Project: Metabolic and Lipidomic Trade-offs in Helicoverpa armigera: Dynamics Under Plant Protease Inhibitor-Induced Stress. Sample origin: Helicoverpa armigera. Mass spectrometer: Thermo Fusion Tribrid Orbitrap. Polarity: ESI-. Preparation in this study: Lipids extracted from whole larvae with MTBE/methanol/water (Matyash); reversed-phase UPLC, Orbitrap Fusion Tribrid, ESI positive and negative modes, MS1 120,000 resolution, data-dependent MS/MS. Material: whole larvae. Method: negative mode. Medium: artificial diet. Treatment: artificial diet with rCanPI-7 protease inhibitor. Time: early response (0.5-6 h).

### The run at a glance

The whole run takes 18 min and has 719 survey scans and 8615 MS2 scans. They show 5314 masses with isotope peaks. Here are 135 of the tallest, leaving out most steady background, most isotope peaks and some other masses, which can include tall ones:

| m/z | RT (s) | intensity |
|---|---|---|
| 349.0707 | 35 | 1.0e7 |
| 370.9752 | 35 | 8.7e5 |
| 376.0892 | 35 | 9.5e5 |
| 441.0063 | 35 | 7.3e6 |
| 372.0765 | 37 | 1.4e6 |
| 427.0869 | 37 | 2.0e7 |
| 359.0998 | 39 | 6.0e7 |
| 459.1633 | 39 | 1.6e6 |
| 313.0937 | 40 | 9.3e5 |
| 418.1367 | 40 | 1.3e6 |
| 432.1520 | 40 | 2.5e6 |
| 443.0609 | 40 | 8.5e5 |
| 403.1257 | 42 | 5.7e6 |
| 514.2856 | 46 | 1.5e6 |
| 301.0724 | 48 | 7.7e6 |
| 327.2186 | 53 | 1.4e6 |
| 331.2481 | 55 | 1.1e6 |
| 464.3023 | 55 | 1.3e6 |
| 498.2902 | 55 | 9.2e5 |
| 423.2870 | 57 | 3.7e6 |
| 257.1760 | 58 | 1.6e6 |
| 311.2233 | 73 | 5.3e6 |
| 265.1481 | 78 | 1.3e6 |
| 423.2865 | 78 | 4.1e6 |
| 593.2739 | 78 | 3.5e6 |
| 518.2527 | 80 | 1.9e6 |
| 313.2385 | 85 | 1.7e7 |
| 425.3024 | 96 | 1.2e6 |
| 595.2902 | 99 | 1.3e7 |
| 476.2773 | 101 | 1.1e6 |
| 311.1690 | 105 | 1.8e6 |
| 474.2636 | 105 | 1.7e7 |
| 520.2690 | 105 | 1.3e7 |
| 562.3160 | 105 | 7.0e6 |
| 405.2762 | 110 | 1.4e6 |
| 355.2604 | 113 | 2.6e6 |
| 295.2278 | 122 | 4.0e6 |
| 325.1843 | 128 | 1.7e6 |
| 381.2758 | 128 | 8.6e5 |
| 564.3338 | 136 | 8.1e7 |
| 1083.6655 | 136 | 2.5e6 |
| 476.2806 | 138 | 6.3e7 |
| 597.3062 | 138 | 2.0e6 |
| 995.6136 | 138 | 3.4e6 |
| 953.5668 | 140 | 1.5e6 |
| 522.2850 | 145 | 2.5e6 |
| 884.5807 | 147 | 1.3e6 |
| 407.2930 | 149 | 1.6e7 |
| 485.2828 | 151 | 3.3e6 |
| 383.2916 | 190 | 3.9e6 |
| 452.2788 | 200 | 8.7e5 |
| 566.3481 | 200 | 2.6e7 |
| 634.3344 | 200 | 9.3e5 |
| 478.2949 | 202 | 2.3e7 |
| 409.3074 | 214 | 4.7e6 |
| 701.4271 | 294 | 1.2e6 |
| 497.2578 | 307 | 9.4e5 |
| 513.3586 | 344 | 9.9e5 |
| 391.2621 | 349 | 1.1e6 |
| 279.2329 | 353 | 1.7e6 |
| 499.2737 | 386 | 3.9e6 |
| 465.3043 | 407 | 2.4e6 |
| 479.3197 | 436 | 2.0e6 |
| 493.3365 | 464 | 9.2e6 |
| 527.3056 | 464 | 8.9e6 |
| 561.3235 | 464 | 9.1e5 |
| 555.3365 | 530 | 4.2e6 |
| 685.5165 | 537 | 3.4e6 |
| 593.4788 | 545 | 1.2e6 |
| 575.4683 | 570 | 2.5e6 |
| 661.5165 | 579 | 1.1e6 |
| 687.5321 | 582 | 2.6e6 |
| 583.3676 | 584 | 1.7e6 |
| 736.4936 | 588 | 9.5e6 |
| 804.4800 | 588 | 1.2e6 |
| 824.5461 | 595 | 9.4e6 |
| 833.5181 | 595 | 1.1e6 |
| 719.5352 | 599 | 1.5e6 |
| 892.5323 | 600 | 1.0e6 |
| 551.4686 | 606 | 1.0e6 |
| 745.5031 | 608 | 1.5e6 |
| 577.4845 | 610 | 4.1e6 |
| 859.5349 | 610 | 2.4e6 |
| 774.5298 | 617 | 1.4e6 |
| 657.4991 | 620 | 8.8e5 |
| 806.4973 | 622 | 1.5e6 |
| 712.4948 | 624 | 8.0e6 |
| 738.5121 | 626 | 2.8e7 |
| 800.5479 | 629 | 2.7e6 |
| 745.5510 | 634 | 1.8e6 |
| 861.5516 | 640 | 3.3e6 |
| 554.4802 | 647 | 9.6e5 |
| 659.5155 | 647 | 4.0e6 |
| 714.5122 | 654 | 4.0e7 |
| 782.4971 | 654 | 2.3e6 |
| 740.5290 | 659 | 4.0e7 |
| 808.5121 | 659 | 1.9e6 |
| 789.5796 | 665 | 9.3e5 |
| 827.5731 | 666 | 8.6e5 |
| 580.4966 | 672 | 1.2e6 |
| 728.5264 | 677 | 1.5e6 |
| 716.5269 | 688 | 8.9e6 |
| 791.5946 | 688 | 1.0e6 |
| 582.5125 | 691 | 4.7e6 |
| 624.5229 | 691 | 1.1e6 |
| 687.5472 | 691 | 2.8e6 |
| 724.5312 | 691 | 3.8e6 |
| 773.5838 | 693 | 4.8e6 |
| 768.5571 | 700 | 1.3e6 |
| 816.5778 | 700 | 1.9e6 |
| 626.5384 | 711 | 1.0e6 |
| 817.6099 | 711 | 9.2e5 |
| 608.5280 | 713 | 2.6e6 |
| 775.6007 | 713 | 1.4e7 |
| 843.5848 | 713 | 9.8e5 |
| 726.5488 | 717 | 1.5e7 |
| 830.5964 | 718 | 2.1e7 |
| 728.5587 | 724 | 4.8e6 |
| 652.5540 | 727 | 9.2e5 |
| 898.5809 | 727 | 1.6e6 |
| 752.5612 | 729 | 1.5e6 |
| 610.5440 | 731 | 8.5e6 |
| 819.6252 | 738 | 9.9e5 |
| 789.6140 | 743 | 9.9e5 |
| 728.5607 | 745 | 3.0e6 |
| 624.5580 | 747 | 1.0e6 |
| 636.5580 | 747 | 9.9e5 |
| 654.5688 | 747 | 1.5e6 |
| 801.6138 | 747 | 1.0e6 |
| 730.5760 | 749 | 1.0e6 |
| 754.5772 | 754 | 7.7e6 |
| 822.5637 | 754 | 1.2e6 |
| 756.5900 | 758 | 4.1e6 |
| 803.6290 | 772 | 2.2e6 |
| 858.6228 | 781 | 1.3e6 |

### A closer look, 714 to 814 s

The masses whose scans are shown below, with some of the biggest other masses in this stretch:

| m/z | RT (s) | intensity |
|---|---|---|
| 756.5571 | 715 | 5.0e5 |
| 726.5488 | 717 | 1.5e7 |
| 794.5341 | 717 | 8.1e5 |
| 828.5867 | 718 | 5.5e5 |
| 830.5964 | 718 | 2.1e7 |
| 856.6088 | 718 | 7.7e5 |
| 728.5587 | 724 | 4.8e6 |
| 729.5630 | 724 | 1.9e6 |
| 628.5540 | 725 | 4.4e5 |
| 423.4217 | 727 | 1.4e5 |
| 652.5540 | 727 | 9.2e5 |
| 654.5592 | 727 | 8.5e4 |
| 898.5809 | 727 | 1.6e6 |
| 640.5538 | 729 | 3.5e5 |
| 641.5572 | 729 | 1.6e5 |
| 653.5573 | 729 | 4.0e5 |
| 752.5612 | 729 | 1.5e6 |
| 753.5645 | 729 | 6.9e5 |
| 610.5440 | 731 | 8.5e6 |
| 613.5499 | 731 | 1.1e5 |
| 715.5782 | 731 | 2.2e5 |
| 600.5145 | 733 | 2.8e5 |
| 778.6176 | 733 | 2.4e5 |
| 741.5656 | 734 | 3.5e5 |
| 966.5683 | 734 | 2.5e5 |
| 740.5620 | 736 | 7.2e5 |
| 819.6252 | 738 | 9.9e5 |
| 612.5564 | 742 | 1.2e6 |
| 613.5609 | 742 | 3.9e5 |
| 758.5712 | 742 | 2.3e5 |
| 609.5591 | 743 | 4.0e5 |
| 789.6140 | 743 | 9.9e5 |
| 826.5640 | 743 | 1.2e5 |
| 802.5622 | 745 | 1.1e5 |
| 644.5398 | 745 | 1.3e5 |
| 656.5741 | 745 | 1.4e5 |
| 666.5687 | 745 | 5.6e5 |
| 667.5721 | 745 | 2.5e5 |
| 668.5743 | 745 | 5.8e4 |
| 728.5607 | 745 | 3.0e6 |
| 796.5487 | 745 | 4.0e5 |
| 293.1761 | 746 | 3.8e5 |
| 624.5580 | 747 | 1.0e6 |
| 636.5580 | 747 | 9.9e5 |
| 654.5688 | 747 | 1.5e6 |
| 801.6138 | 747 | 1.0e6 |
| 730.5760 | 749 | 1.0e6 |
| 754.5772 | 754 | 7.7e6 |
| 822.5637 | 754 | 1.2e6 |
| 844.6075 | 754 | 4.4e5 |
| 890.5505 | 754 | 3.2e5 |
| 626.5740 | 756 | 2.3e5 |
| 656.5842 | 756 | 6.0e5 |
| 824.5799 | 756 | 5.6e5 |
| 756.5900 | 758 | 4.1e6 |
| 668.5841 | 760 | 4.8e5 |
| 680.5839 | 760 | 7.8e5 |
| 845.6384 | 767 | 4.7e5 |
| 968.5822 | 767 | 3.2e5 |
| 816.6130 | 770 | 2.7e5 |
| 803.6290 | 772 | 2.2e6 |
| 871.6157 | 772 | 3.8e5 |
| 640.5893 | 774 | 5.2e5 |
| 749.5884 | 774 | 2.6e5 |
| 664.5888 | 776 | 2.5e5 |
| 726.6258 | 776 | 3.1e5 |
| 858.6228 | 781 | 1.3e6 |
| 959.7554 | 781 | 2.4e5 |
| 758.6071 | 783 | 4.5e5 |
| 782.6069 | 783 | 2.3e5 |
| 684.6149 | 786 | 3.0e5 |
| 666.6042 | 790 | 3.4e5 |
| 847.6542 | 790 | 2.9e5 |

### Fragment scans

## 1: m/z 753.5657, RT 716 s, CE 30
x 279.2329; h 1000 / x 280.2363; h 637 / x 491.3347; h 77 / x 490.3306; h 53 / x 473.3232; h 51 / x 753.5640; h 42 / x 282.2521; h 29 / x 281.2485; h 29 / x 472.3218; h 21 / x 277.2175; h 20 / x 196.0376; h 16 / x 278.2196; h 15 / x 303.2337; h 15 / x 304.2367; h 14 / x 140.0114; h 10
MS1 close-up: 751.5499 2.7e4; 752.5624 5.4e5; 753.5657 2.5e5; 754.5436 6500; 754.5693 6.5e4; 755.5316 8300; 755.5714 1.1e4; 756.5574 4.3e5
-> Tentatively the lipid PE O-38:4 (C43H80NO7P, [M-H]-). What was isolated is the M+1 isotope of that ion. (p = 0.51)

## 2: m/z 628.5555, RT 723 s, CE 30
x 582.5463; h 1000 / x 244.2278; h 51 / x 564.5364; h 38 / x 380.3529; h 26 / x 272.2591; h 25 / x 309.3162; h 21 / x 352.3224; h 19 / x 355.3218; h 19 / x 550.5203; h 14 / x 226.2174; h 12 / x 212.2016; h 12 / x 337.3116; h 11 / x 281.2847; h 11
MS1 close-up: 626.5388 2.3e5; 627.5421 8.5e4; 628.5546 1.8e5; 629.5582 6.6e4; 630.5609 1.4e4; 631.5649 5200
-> Likely the lipid Cer 36:0;O3 (C36H73NO4, [M+HCOO]-). (p = 0.79).
Fragment ions: 582.5463 = C36H72NO4- (loss of CH2O2); 244.2278 = C14H30NO2-

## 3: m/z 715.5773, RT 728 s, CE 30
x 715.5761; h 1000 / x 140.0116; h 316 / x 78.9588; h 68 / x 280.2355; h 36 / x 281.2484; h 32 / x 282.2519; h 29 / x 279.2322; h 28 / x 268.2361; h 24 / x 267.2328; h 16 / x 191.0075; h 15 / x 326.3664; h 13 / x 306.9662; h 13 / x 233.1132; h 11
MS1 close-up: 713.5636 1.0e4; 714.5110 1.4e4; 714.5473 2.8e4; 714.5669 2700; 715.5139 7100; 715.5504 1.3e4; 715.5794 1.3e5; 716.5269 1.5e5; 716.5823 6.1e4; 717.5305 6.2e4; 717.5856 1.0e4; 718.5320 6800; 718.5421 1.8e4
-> C40H80N2O6P-; most likely C40H81N2O6P as [M-H]-. No structure assigned. (p = 0.83).
Fragment ions: 715.5761 = precursor; 281.2484 = C18H33O2-; 279.2322 = C18H31O2-; 267.2328 = C17H31O2-; 140.0116 = C2H7NO4P-; 78.9588 = O3P-

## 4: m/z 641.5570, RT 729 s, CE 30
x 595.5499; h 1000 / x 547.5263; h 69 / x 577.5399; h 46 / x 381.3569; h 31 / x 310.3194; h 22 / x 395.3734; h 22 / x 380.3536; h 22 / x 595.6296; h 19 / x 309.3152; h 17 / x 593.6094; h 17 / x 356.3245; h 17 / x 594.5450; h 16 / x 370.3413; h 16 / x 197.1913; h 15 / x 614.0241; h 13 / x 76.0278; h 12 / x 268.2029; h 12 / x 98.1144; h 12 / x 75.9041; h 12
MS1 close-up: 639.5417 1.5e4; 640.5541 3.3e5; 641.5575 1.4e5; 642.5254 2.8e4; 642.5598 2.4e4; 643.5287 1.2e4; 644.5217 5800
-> Composition C38H74NO6-; not identified further. What was isolated is the M+1 isotope of that ion.

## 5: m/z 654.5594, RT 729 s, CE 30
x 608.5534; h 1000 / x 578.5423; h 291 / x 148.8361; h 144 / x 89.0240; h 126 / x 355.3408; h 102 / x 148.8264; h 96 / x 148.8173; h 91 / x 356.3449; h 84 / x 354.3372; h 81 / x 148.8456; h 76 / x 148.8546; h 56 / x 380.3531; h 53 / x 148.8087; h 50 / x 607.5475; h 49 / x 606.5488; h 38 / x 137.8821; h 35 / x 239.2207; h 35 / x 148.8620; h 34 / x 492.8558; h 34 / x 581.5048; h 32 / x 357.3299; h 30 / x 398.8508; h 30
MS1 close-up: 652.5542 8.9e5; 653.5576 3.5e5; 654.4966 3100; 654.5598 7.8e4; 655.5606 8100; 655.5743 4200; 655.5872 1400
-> Ion formula probably C39H74NO6-. What was isolated is the M+2 isotope of that ion.

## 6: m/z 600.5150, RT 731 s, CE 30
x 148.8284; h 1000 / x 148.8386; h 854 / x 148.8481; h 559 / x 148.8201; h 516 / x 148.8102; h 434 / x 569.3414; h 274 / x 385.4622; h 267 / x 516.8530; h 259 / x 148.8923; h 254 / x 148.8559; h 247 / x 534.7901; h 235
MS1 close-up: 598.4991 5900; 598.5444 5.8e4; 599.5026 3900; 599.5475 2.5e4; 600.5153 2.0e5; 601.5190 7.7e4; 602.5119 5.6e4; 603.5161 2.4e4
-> Reads as inorganic or metal-containing ion. (p = 0.80)

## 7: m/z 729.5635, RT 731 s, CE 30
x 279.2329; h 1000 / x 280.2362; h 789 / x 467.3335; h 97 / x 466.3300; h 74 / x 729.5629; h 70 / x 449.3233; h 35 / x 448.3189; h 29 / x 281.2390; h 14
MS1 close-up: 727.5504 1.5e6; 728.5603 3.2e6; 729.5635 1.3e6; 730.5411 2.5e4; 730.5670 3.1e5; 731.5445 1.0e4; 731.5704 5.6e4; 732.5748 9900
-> Likely the lipid PE O-36:2 (C41H80NO7P, [M-H]-). What was isolated is the M+1 isotope of that ion. (p = 0.86)

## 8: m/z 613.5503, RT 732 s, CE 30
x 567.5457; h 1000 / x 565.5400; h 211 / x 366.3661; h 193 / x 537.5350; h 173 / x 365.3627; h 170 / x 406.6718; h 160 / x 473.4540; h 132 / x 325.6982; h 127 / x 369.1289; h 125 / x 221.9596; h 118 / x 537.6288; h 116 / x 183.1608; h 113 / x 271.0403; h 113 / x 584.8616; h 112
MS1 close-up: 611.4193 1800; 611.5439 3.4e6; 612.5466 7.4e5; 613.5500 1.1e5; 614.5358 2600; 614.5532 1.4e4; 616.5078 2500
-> Reads as inorganic or metal-containing ion. (p = 0.80)

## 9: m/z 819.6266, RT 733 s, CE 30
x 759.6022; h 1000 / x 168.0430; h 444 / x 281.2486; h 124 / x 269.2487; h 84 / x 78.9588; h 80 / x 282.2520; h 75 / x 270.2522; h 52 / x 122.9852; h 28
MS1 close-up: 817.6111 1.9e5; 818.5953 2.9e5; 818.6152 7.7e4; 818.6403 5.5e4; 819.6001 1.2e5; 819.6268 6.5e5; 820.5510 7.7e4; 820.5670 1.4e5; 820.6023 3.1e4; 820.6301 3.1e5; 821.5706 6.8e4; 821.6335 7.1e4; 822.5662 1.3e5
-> Tentatively the lipid SM 38:1;O3 (C43H87N2O7P, [M+HCOO]-). (p = 0.61).
Fragment ions: 759.6022 = C42H84N2O7P- (loss of C2H4O2); 281.2486 = C18H33O2-; 269.2487 = C17H33O2-; 168.0430 = C4H11NO4P-; 78.9588 = O3P-

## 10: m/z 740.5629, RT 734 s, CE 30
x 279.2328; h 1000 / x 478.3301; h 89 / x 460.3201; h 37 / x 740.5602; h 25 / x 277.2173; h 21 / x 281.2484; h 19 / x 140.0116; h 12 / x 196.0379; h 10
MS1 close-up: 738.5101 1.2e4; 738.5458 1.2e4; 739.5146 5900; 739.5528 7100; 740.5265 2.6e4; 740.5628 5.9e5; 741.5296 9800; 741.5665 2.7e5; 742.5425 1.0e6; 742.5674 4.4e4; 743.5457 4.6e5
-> Ion formula probably C42H79NO7P-.
Fragment ions: 740.5602 = precursor; 478.3301 = C24H49NO6P-; 279.2328 = C18H31O2-

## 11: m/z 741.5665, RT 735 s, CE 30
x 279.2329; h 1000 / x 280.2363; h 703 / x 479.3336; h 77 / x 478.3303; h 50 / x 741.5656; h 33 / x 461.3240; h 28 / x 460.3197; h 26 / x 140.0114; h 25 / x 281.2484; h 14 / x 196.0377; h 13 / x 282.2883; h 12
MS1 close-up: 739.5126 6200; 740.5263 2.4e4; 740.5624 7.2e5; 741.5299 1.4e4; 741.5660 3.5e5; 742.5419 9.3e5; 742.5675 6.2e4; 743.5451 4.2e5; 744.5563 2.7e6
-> Likely the lipid PC O-34:3 (C42H80NO7P, [M-H]-). What was isolated is the M+1 isotope of that ion. (p = 0.71)

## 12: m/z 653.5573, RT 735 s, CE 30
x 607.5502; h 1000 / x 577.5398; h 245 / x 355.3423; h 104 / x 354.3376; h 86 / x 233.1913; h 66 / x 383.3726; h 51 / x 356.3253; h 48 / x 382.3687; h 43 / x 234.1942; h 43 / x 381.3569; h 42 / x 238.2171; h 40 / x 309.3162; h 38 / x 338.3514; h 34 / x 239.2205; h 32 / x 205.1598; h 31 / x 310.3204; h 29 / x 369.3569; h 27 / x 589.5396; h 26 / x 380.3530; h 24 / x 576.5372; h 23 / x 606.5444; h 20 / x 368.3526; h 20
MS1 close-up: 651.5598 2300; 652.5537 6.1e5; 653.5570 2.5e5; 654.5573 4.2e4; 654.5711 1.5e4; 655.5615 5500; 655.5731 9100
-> Composition C39H74NO6-; not identified further. What was isolated is the M+1 isotope of that ion.

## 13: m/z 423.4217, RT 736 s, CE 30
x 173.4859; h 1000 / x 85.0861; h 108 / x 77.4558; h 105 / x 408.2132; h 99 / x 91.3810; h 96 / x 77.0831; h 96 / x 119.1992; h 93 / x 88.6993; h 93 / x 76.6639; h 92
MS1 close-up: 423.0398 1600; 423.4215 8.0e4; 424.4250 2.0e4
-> Ion formula probably C28H55O2-. Some main peaks are unassigned, so the spectrum may be mixed.

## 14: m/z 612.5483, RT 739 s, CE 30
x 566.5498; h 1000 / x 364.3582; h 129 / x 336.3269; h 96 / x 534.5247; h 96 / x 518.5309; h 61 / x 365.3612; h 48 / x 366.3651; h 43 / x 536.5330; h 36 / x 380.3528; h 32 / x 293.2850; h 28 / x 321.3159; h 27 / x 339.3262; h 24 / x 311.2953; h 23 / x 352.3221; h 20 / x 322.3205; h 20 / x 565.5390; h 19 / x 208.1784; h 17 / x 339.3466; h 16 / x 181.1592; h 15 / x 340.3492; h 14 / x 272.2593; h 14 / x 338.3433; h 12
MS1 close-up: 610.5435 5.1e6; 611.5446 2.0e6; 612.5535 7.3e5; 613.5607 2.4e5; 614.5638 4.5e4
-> Composition C37H72NO5-; not identified further. What was isolated is the M+2 isotope of that ion. (p = 0.96)

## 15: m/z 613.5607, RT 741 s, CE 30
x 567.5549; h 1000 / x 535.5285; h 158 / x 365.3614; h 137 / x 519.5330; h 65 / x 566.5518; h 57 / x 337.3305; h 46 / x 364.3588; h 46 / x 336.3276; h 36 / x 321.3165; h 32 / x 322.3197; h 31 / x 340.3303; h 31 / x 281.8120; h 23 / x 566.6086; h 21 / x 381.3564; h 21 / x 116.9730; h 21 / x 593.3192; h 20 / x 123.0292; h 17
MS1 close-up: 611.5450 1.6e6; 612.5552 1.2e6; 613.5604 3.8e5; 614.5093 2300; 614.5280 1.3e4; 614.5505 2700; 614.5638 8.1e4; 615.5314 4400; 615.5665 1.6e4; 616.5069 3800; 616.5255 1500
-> Reads as inorganic or metal-containing ion. (p = 0.80)

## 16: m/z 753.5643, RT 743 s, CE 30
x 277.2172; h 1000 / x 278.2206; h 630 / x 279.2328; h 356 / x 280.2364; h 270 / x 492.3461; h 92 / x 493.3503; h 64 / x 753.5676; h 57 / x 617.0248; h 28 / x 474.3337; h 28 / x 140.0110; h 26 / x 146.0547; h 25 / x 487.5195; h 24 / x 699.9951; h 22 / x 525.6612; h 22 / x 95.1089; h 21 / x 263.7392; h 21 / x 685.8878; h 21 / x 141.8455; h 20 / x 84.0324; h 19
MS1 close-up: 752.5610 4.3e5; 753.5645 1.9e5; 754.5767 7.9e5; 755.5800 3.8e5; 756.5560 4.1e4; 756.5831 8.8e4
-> Tentatively the lipid PE O-38:4 (C43H80NO7P, [M-H]-). What was isolated is the M+1 isotope of that ion. (p = 0.56)

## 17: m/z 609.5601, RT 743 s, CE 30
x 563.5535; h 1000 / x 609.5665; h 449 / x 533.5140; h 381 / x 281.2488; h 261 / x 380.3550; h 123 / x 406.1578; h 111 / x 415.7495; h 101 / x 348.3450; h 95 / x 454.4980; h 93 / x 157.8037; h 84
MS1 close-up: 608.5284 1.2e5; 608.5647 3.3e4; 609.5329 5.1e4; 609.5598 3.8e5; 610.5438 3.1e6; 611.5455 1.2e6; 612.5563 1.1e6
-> Ion formula probably C37H73N2O4-. (p = 0.67). Likely class: Fatty Acyls.
Fragment ions: 563.5535 = C36H71N2O2- (loss of CH2O2); 454.4980 = C30H64NO- (loss of C7H9NO3); 380.3550 = C24H46NO2-; 281.2488 = C18H33O2-

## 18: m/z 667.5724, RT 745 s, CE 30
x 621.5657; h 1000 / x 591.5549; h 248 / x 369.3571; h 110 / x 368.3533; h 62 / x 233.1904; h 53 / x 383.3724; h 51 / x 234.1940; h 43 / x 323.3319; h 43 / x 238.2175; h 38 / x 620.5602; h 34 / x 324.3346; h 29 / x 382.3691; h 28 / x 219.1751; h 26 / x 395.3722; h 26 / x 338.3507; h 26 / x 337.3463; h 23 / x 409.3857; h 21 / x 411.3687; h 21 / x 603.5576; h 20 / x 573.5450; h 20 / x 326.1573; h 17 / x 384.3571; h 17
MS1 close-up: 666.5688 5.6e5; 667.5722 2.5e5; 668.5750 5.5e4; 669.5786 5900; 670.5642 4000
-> Composition C40H76NO6-; not identified further. What was isolated is the M+1 isotope of that ion.

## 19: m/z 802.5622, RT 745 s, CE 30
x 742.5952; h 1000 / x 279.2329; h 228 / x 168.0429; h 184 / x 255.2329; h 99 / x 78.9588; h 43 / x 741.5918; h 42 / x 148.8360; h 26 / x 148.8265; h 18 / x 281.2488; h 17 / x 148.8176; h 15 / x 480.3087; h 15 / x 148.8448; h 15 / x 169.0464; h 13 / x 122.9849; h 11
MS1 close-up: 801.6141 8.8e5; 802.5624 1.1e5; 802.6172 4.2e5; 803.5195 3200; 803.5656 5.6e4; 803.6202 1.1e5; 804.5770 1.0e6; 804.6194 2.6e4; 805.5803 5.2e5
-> Ion formula probably C43H81NO10P-. Some main peaks are unassigned, so the spectrum may be mixed. The spectrum may be mixed.

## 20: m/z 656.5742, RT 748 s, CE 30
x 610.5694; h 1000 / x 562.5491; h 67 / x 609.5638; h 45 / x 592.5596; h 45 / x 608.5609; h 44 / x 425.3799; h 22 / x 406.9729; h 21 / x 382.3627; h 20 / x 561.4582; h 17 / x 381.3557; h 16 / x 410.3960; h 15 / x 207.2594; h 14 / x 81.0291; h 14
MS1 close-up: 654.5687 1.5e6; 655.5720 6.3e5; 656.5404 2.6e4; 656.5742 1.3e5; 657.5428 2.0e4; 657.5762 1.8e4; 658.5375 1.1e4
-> Reads as inorganic or metal-containing ion. (p = 0.80)

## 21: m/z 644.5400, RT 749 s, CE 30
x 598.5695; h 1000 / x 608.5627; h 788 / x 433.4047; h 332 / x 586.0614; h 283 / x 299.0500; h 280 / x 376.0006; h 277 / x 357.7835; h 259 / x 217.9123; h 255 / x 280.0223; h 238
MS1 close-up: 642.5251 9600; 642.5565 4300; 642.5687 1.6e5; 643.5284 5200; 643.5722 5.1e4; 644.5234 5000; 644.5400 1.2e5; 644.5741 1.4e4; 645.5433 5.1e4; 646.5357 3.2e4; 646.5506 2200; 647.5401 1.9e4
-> Reads as inorganic or metal-containing ion. A better scan would help confirm this. (p = 0.78)

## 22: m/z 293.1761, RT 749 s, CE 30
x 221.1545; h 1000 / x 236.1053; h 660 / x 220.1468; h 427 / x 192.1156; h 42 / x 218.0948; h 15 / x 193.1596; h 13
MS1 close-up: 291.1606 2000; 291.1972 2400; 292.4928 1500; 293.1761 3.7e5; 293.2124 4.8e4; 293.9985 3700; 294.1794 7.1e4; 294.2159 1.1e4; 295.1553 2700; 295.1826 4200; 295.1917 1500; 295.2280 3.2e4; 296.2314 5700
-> Formula candidates: C17H25O4- 0.88. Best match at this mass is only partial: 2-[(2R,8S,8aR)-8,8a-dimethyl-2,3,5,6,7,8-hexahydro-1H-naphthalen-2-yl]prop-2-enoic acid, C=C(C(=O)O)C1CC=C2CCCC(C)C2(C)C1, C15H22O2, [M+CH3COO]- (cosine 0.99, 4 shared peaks).

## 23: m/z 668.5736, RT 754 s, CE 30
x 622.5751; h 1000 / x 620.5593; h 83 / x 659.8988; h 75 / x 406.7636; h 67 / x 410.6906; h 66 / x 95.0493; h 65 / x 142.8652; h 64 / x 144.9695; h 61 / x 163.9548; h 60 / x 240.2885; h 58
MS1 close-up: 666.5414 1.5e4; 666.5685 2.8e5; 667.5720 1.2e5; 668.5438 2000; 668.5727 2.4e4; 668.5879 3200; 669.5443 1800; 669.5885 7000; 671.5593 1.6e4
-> Likely the lipid Cer 39:2;O3 (C39H75NO4, [M+HCOO]-). What was isolated is the M+2 isotope of that ion. (p = 0.75)

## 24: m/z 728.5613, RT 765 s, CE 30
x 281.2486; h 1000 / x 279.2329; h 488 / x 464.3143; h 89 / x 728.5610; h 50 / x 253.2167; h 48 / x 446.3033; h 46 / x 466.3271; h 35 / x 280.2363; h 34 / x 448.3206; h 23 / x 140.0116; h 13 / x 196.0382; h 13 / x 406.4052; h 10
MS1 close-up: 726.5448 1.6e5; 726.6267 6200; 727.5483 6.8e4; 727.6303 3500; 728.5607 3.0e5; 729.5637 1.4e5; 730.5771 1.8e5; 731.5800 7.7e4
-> C41H79NO7P-; most likely C41H80NO7P as [M-H]-. No structure assigned. (p = 1.00). Likely class: Glycerophospholipids.
Fragment ions: 728.5610 = precursor; 464.3143 = C23H47NO6P-; 446.3033 = C23H45NO5P-; 281.2486 = C18H33O2-; 279.2329 = C18H31O2-; 253.2167 = C16H29O2-

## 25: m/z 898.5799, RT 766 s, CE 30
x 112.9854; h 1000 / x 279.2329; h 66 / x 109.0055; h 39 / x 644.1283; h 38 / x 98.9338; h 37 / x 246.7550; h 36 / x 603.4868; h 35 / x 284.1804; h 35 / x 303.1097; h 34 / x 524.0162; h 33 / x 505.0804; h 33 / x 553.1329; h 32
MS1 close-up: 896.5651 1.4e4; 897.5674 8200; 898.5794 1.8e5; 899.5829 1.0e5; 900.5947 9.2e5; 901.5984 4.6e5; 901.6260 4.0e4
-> Composition C46H86NNaO12P-; not identified further. Another ion of the same compound would help confirm this. (p = 0.91).
Fragment ions: 279.2329 = C18H31O2-; 112.9854 = C2H2NaO4-

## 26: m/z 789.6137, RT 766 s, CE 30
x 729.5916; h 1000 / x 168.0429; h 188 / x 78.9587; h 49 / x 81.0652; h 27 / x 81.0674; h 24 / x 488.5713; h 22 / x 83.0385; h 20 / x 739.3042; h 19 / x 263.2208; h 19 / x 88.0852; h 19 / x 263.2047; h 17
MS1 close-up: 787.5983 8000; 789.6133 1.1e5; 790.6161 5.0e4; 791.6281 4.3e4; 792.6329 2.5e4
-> Fragments are those of a sphingomyelin. Mass fits SM 37:1;O2, C42H85N2O6P, as [M+HCOO]-.
Fragment ions: 729.5916 = C41H82N2O6P- (loss of C2H4O2); 168.0429 = C4H11NO4P-; 78.9587 = O3P-

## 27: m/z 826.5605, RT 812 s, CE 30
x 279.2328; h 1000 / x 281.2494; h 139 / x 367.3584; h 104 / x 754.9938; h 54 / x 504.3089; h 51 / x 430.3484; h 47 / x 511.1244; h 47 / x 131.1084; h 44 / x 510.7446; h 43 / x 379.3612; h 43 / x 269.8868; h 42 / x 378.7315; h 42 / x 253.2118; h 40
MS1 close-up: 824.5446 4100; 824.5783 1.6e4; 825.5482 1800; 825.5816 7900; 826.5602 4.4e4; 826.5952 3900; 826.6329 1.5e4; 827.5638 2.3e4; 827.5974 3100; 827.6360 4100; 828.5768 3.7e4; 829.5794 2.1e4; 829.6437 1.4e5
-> Tentatively the lipid PC 36:4 (C44H80NO8P, [M+HCOO]-). (p = 0.68).
Fragment ions: 504.3089 = C25H47NO7P-; 430.3484 = C31H44N-; 367.3584 = C24H47O2-; 281.2494 = C18H33O2-; 279.2328 = C18H31O2-; 131.1084 = C7H15O2-

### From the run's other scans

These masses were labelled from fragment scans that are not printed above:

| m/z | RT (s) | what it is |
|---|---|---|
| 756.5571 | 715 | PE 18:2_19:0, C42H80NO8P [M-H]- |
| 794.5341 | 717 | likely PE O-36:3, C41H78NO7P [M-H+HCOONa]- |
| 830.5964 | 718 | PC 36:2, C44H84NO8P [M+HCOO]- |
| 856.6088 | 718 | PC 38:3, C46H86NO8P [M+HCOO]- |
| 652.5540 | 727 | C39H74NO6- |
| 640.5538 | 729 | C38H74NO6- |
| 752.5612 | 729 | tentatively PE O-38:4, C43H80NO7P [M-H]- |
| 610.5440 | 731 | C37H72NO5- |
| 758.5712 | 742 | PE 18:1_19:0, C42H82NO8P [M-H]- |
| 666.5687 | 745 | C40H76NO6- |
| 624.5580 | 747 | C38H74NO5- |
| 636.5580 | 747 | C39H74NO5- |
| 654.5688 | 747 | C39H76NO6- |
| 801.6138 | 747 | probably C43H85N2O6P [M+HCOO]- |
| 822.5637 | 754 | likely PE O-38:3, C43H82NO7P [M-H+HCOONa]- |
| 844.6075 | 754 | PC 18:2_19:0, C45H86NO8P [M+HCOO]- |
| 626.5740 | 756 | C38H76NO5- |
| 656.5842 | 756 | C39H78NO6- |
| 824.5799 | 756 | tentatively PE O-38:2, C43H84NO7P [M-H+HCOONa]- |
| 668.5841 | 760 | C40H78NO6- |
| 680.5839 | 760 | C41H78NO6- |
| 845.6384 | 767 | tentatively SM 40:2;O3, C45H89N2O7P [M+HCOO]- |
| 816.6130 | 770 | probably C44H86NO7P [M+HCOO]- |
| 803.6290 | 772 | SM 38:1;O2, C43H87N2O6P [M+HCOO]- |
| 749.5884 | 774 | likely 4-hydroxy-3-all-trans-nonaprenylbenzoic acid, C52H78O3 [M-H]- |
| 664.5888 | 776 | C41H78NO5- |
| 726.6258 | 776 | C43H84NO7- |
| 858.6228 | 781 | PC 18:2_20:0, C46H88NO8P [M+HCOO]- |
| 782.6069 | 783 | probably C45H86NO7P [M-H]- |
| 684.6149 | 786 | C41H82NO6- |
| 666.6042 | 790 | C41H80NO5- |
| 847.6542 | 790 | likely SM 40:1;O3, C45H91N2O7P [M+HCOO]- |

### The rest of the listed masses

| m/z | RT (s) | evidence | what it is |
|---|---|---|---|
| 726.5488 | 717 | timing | probably [M-H]- of the molecule that gives 794.5341 (likely PE O-36:3) |
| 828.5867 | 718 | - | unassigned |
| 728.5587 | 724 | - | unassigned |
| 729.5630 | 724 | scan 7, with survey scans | probably an isotope peak of 728.5587 |
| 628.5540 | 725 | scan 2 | likely Cer 36:0;O3, C36H73NO4 [M+HCOO]- |
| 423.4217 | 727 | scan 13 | tentatively C28H55O2- (the spectrum may be mixed) |
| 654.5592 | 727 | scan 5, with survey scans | probably an isotope peak of 652.5540 |
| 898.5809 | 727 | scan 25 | probably C46H86NNaO12P- |
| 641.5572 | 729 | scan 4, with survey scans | probably an isotope peak of 640.5538 |
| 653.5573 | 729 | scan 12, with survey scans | probably an isotope peak of 652.5540 |
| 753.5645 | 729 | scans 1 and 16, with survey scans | probably an isotope peak of 752.5612 |
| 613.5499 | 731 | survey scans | probably an isotope peak of 610.5440 |
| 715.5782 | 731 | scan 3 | probably C40H81N2O6P [M-H]- |
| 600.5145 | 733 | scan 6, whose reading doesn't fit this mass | unassigned |
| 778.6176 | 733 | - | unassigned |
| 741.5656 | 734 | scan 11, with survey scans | probably an isotope peak of 740.5620 |
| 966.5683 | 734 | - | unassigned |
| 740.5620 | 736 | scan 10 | tentatively C42H79NO7P- |
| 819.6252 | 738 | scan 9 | tentatively SM 38:1;O3, C43H87N2O7P [M+HCOO]- |
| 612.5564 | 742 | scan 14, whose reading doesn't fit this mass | unassigned |
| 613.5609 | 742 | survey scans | probably an isotope peak of 612.5564 |
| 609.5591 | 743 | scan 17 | tentatively C37H73N2O4- |
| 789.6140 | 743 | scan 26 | SM 37:1;O2, C42H85N2O6P [M+HCOO]- |
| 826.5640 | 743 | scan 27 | tentatively PC 36:4, C44H80NO8P [M+HCOO]- |
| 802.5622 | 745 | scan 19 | tentatively C43H81NO10P- (the spectrum may be mixed) |
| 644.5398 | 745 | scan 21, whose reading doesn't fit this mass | unassigned |
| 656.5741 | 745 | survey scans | probably an isotope peak of 654.5688 |
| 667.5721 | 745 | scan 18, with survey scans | probably an isotope peak of 666.5687 |
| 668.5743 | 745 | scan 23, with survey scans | probably an isotope peak of 666.5687 |
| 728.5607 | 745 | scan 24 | probably C41H80NO7P [M-H]- |
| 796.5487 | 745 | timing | probably [M-H+HCOONa]- of the molecule that gives 728.5607 (C41H80NO7P) |
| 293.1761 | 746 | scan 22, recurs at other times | unassigned (perhaps background, or a peak's tail) |
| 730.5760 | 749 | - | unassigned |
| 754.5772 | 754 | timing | probably [M-H]- of the molecule that gives 822.5637 (likely PE O-38:3) |
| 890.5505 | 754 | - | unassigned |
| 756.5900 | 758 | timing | probably [M-H]- of the molecule that gives 824.5799 (tentatively PE O-38:2) |
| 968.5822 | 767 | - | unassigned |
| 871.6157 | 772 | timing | probably [M+HCOO+HCOONa]- of the molecule that gives 803.6290 (SM 38:1;O2) |
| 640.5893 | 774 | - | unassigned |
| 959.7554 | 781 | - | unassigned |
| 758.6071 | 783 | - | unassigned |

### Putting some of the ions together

- At 717 s, 2 masses probably come from one molecule, likely PE O-36:3 (C41H78NO7P): 794.5341 [M-H+HCOONa]- and 726.5488 [M-H]-.
- At 745 s, 2 masses probably come from one molecule, C41H80NO7P: 728.5607 [M-H]- and 796.5487 [M-H+HCOONa]-.
- At 754 s, 2 masses probably come from one molecule, likely PE O-38:3 (C43H82NO7P): 822.5637 [M-H+HCOONa]- and 754.5772 [M-H]-.
- At 756 s, 2 masses probably come from one molecule, tentatively PE O-38:2 (C43H84NO7P): 824.5799 [M-H+HCOONa]- and 756.5900 [M-H]-.
- At 772 s, 2 masses probably come from one molecule, SM 38:1;O2 (C43H87N2O6P): 803.6290 [M+HCOO]- and 871.6157 [M+HCOO+HCOONa]-.